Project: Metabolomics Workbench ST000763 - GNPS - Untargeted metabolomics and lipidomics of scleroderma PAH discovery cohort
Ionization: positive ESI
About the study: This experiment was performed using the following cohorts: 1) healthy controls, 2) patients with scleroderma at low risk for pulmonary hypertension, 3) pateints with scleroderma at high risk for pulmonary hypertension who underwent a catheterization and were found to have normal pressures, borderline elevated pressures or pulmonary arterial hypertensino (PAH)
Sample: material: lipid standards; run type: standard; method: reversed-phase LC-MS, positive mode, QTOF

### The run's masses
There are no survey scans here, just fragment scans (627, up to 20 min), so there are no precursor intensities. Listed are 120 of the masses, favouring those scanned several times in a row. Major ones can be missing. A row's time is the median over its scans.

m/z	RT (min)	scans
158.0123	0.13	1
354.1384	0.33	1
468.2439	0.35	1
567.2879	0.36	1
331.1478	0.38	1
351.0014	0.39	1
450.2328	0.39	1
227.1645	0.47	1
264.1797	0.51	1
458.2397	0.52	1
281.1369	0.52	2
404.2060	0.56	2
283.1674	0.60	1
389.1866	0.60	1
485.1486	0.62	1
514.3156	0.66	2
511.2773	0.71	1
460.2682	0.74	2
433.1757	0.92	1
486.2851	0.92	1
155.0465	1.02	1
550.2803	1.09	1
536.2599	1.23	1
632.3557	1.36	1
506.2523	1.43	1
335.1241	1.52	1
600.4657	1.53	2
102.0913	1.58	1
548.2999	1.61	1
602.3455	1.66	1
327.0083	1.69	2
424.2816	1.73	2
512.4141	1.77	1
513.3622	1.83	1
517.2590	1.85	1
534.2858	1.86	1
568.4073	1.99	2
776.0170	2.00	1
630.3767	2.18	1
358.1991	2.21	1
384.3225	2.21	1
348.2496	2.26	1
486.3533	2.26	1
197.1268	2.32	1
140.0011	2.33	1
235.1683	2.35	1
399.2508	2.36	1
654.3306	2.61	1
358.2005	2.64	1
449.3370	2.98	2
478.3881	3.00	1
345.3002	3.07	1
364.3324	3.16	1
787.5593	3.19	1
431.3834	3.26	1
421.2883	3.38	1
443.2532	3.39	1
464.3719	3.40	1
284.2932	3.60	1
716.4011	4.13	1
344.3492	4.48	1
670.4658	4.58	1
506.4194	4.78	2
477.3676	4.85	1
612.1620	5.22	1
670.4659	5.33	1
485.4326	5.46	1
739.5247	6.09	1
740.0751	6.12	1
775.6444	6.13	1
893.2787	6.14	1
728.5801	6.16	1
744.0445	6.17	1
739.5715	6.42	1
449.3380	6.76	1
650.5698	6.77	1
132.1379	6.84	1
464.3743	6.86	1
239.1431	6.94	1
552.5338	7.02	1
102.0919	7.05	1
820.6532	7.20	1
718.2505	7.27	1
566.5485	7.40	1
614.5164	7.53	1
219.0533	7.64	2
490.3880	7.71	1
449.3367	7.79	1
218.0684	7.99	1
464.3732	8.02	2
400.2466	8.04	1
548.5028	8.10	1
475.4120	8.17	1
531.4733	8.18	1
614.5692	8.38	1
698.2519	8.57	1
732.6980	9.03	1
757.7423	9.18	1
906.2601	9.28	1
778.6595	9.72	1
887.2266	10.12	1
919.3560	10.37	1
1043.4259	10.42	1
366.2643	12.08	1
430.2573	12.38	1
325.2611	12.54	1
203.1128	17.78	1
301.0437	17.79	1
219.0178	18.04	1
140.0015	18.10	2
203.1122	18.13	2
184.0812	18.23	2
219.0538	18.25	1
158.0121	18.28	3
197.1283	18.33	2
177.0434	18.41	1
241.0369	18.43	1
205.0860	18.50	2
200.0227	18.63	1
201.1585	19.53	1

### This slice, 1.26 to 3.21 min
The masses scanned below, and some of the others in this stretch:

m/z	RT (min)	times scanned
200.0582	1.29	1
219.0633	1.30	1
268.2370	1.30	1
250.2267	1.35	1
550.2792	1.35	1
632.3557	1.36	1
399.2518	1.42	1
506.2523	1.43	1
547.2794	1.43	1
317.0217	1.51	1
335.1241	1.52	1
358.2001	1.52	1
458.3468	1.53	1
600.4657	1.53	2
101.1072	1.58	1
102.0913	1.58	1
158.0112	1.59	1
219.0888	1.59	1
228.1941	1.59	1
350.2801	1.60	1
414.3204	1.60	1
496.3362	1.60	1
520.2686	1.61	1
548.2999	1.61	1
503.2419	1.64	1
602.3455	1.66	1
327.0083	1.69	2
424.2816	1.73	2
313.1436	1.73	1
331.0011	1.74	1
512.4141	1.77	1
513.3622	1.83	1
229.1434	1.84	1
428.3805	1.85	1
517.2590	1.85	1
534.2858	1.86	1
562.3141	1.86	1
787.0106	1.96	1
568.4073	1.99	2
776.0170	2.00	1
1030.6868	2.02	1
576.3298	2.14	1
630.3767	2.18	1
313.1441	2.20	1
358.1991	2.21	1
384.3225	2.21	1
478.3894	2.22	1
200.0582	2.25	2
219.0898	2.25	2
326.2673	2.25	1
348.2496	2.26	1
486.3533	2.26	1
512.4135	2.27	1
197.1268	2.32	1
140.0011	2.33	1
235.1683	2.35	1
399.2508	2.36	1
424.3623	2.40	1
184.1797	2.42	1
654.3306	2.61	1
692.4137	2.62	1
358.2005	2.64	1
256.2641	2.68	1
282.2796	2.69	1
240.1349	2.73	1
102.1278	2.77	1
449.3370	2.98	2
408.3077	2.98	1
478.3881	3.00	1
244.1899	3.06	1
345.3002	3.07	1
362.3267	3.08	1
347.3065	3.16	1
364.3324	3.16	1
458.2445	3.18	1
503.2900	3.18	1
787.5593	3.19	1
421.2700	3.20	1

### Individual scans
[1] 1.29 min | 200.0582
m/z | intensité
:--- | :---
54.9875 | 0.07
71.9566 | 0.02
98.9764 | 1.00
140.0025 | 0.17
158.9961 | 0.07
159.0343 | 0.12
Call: Likely calcium adduct ion: CaC7H14NO3+.

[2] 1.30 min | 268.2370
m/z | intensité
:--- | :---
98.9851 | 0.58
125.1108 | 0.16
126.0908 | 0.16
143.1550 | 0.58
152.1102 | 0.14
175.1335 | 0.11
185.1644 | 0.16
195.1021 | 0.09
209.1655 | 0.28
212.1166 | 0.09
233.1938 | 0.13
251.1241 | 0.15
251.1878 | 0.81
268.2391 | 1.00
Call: Fragments with one fitting formula: 143.1550 C8H19N2+.

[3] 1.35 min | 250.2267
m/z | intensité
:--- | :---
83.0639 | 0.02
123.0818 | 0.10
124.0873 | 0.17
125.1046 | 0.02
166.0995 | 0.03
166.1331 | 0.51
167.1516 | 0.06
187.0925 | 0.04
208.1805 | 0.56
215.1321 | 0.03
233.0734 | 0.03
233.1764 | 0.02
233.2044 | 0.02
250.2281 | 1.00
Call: Tentative formulas, best first: C15H28N3+ 0.23. Mass differences fit C3H6 to 208.1805.

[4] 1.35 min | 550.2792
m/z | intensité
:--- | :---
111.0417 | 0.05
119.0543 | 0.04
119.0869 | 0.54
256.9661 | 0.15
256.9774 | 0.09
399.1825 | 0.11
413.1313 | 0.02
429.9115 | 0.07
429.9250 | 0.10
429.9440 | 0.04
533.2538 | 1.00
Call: Ion formula probably C32H40NO7+.
Peak formulas, by exact mass:
- 533.2538 C32H37O7+ (loss of NH3)
- 399.1825 C23H27O6+
- 119.0869 C9H11+

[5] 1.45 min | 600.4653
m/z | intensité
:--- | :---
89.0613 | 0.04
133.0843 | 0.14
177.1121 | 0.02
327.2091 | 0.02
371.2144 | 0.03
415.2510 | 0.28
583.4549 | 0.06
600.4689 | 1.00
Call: The ion is C30H66NO10+. This scan alone may not settle the call.

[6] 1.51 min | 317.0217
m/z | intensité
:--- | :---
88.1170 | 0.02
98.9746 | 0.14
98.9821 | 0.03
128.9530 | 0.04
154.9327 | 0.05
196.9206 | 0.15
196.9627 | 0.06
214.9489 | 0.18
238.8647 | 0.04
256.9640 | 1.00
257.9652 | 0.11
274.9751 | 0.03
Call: Reads as inorganic or metal-containing ion.

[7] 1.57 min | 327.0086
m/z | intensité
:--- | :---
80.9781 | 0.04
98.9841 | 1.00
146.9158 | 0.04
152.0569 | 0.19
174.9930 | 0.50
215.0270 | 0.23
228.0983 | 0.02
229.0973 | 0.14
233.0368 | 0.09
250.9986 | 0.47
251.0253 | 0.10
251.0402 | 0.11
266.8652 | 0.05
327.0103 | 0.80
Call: C9H19Cl3O4P+; most likely C9H18Cl3O4P as [M+H]+. No structure assigned.
Ranked candidates for C9H18Cl3O4P [M+H]+:
- Tris(1-chloro-2-propyl)phosphate, CC(CCl)OP(=O)(OC(C)CCl)OC(C)CCl 14%
- Tris(3-chloropropyl) phosphate, O=P(OCCCCl)(OCCCCl)OCCCCl 3%
- something else 83%
Peak formulas, by exact mass:
- 327.0103 C9H19Cl3O4P+ precursor
- 250.9986 C6H14Cl2O4P+ (loss of C3H5Cl)

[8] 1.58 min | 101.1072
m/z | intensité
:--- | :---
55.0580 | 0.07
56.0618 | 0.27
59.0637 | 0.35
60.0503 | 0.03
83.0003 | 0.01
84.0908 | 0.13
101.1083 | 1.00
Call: Ion formula probably C5H13N2+. This scan alone may not settle the call.

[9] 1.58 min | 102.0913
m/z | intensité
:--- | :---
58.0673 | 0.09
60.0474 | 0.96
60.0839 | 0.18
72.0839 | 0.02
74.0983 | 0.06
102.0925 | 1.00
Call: Ion formula probably C5H12NO+.

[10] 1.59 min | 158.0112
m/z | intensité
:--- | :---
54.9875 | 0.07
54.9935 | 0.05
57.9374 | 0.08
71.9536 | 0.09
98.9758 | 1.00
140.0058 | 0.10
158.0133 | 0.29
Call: Reads as inorganic or metal-containing ion.

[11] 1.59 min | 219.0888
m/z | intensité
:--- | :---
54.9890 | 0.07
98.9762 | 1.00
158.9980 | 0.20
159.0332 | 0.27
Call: Reads as metal adduct ion.

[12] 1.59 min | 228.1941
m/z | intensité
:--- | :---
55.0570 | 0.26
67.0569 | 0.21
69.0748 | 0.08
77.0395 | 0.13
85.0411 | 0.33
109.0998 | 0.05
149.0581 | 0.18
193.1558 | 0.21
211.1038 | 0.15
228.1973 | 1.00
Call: Ion formula probably C13H26NO2+. This scan alone may not settle the call.

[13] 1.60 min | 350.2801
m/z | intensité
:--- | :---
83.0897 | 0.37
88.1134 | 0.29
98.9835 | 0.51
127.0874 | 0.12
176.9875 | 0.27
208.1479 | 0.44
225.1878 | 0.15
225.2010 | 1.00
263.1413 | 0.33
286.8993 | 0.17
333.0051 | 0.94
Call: Fragments with one fitting formula: 127.0874 C6H11N2O+, 88.1134 C5H14N+.

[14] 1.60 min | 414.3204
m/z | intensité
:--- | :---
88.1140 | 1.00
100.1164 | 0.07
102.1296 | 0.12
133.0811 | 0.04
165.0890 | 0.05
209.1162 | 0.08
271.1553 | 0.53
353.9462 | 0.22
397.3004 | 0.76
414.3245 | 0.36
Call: The ion is C23H44NO5+. This scan alone may not settle the call.

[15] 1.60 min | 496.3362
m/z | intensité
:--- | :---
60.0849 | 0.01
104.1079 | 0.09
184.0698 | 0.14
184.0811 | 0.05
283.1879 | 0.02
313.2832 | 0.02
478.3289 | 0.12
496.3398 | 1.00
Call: The ion is C24H51NO7P+.

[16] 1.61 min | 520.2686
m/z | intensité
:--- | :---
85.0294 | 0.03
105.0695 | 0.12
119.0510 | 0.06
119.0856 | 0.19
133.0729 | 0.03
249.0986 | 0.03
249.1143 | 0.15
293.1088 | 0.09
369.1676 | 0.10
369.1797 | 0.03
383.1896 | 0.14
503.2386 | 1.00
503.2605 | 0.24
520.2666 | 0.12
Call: Ion formula probably C31H38NO6+.

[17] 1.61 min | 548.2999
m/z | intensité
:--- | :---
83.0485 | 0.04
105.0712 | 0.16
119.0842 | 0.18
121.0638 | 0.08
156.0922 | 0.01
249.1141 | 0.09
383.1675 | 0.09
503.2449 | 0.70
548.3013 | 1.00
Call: Mass differences fit C2H7N to 503.2449. Fragments with one fitting formula: 105.0712 C8H9+.

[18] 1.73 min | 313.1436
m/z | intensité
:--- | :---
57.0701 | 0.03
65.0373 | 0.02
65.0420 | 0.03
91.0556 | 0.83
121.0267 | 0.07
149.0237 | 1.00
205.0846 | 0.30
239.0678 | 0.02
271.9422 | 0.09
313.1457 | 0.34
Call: Likely Benzyl butyl phthalate, CCCCOC(=O)c1ccccc1C(=O)OCc1ccccc1 or a close isomer (C19H20O4, [M+H]+).
Ranked candidates for C19H20O4 [M+H]+:
- Benzyl butyl phthalate, CCCCOC(=O)c1ccccc1C(=O)OCc1ccccc1 45%
- something else 55%
Peak formulas, by exact mass:
- 313.1457 C19H21O4+ precursor
- 205.0846 C12H13O3+
- 149.0237 C8H5O3+

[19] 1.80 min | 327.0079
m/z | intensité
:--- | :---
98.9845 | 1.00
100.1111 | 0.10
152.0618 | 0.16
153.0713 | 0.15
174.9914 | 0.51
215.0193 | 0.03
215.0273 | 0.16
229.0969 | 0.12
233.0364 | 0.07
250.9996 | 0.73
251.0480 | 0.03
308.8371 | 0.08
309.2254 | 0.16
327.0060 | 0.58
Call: Ion formula probably C9H19Cl3O4P+. This scan alone may not settle the call.

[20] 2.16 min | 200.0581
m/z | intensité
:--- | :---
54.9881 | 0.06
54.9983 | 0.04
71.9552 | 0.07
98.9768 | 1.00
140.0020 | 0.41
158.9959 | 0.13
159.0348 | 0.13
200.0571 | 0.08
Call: Likely calcium adduct ion: CaC7H14NO3+.

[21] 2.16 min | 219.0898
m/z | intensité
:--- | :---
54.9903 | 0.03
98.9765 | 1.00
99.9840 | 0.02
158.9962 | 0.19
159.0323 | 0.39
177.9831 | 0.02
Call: Reads as metal adduct ion.

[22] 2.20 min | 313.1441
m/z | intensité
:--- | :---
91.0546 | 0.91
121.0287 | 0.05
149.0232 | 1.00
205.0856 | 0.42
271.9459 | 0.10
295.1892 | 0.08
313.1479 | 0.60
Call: Tentative formulas, best first: C19H21O4+ 0.78. Top candidate: [M+H]+ of C19H20O4. Assuming C19H21O4+: assigned product ions: 205.0856 C12H13O3+, 149.0232 C8H5O3+, 121.0287 C7H5O2+, 91.0546 C7H7+.

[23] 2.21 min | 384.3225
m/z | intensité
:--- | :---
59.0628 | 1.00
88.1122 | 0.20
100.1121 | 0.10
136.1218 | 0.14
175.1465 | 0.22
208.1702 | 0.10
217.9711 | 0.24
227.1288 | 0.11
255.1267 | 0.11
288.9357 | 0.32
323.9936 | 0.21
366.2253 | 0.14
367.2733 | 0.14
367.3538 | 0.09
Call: Fragments with one fitting formula: 100.1121 C6H14N+, 88.1122 C5H14N+.

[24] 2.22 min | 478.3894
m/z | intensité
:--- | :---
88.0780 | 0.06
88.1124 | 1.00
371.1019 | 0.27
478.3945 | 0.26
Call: Ion formula probably C29H52NO4+.
Peak formulas, by exact mass:
- 478.3945 C29H52NO4+ precursor
- 88.1124 C5H14N+

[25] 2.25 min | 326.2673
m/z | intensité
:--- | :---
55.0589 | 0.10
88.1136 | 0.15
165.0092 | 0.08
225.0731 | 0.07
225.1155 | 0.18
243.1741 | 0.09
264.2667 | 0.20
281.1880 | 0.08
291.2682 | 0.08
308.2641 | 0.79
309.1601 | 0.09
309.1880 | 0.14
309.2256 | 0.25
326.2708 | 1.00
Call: Ion formula probably C19H36NO3+. This scan alone may not settle the call.

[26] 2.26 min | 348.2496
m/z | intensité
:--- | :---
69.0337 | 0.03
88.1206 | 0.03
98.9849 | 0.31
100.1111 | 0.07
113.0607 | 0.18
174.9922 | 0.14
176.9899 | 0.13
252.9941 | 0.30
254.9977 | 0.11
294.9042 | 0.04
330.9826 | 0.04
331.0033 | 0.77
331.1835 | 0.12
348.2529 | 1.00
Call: Ion formula probably C19H35NNaO3+. This ion alone may not settle the call.

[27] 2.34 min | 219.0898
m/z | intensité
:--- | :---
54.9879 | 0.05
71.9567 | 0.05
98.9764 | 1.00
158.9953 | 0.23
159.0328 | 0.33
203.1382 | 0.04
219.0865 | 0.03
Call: Reads as metal adduct ion.

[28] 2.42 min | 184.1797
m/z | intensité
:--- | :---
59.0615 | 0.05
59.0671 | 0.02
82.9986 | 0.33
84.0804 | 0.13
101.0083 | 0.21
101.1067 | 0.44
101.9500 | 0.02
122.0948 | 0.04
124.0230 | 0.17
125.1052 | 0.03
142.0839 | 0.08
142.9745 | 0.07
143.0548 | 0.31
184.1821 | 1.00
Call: Ion formula probably C10H22N3+. This spectrum alone may not be enough to confirm it.

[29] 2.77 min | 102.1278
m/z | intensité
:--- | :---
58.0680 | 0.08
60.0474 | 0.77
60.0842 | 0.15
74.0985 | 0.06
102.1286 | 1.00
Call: Ion formula probably C6H16N+.

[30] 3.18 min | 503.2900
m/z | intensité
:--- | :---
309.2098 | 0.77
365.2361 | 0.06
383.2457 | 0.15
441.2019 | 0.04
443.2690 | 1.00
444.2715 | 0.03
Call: Tentative formulas, best first: C31H39N2O4+ 0.26. Mass differences fit C2H4O2 to 443.2690.

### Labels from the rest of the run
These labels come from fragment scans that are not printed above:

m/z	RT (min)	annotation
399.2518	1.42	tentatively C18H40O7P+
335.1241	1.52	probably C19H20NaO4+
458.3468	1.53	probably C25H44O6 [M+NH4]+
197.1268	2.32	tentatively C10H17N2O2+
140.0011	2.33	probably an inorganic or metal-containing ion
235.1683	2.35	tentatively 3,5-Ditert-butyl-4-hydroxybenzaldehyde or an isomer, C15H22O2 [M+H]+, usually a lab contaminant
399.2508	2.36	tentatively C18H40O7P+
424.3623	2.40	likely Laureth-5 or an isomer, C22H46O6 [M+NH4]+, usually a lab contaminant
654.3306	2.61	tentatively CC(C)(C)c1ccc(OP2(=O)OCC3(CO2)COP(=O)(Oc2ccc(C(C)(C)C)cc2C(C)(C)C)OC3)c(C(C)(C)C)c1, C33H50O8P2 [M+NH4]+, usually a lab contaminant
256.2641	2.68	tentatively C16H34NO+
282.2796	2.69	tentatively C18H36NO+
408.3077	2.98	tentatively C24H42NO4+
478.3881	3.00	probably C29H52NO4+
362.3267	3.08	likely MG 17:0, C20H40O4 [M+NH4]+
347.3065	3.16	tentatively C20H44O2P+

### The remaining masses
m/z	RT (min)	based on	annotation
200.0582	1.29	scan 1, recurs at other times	probably a calcium adduct ion (perhaps background, or a peak's tail)
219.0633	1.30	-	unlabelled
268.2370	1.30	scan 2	unlabelled
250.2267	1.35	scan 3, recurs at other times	unlabelled (perhaps background, or a peak's tail)
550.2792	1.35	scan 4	tentatively C32H40NO7+
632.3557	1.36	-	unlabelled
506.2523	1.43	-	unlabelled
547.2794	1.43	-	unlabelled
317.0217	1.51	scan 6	probably an inorganic or metal-containing ion
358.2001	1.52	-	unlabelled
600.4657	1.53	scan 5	probably C30H66NO10+
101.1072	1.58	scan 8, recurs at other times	tentatively C5H13N2+ (perhaps background, or a peak's tail)
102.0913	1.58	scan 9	tentatively C5H12NO+
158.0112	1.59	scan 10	probably an inorganic or metal-containing ion
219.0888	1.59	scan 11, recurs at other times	probably a metal adduct ion (perhaps background, or a peak's tail)
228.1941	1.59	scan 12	tentatively C13H26NO2+
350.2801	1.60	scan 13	unlabelled
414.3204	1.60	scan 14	probably C23H44NO5+
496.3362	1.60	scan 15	probably C24H51NO7P+
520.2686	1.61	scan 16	tentatively C31H38NO6+
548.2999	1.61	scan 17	unlabelled
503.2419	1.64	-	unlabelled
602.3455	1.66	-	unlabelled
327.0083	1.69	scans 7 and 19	probably C9H18Cl3O4P [M+H]+
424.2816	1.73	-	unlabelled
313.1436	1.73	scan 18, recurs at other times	likely Benzyl butyl phthalate or an isomer, C19H20O4 [M+H]+, usually a lab contaminant (perhaps background, or a peak's tail)
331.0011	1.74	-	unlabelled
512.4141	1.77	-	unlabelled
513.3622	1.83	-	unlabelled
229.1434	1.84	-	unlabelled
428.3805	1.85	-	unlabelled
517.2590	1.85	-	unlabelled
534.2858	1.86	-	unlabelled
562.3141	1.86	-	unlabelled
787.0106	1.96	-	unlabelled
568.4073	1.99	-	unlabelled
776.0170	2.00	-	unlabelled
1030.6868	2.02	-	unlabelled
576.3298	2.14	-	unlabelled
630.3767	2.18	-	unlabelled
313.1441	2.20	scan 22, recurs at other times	unlabelled (perhaps background, or a peak's tail)
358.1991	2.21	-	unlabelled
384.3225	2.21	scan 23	unlabelled
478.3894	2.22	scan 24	tentatively C29H52NO4+
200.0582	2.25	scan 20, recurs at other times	probably a calcium adduct ion (perhaps background, or a peak's tail)
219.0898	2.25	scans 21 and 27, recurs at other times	probably a metal adduct ion (perhaps background, or a peak's tail)
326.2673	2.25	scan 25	tentatively C19H36NO3+
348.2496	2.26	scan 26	tentatively C19H35NNaO3+
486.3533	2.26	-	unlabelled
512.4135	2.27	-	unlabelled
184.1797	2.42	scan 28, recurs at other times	tentatively C10H22N3+ (perhaps background, or a peak's tail)
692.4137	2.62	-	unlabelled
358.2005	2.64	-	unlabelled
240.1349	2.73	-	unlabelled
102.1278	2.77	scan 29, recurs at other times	tentatively C6H16N+ (perhaps background, or a peak's tail)
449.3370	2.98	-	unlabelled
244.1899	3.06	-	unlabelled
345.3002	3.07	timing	probably [M+H]+ of the molecule that gives 362.3267 (likely MG 17:0)
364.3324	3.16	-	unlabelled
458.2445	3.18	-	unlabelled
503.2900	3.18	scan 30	unlabelled
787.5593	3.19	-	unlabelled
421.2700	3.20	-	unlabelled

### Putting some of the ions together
- At 3.08 min, 2 masses probably come from one molecule, likely MG 17:0 (C20H40O4): 362.3267 [M+NH4]+ and 345.3002 [M+H]+.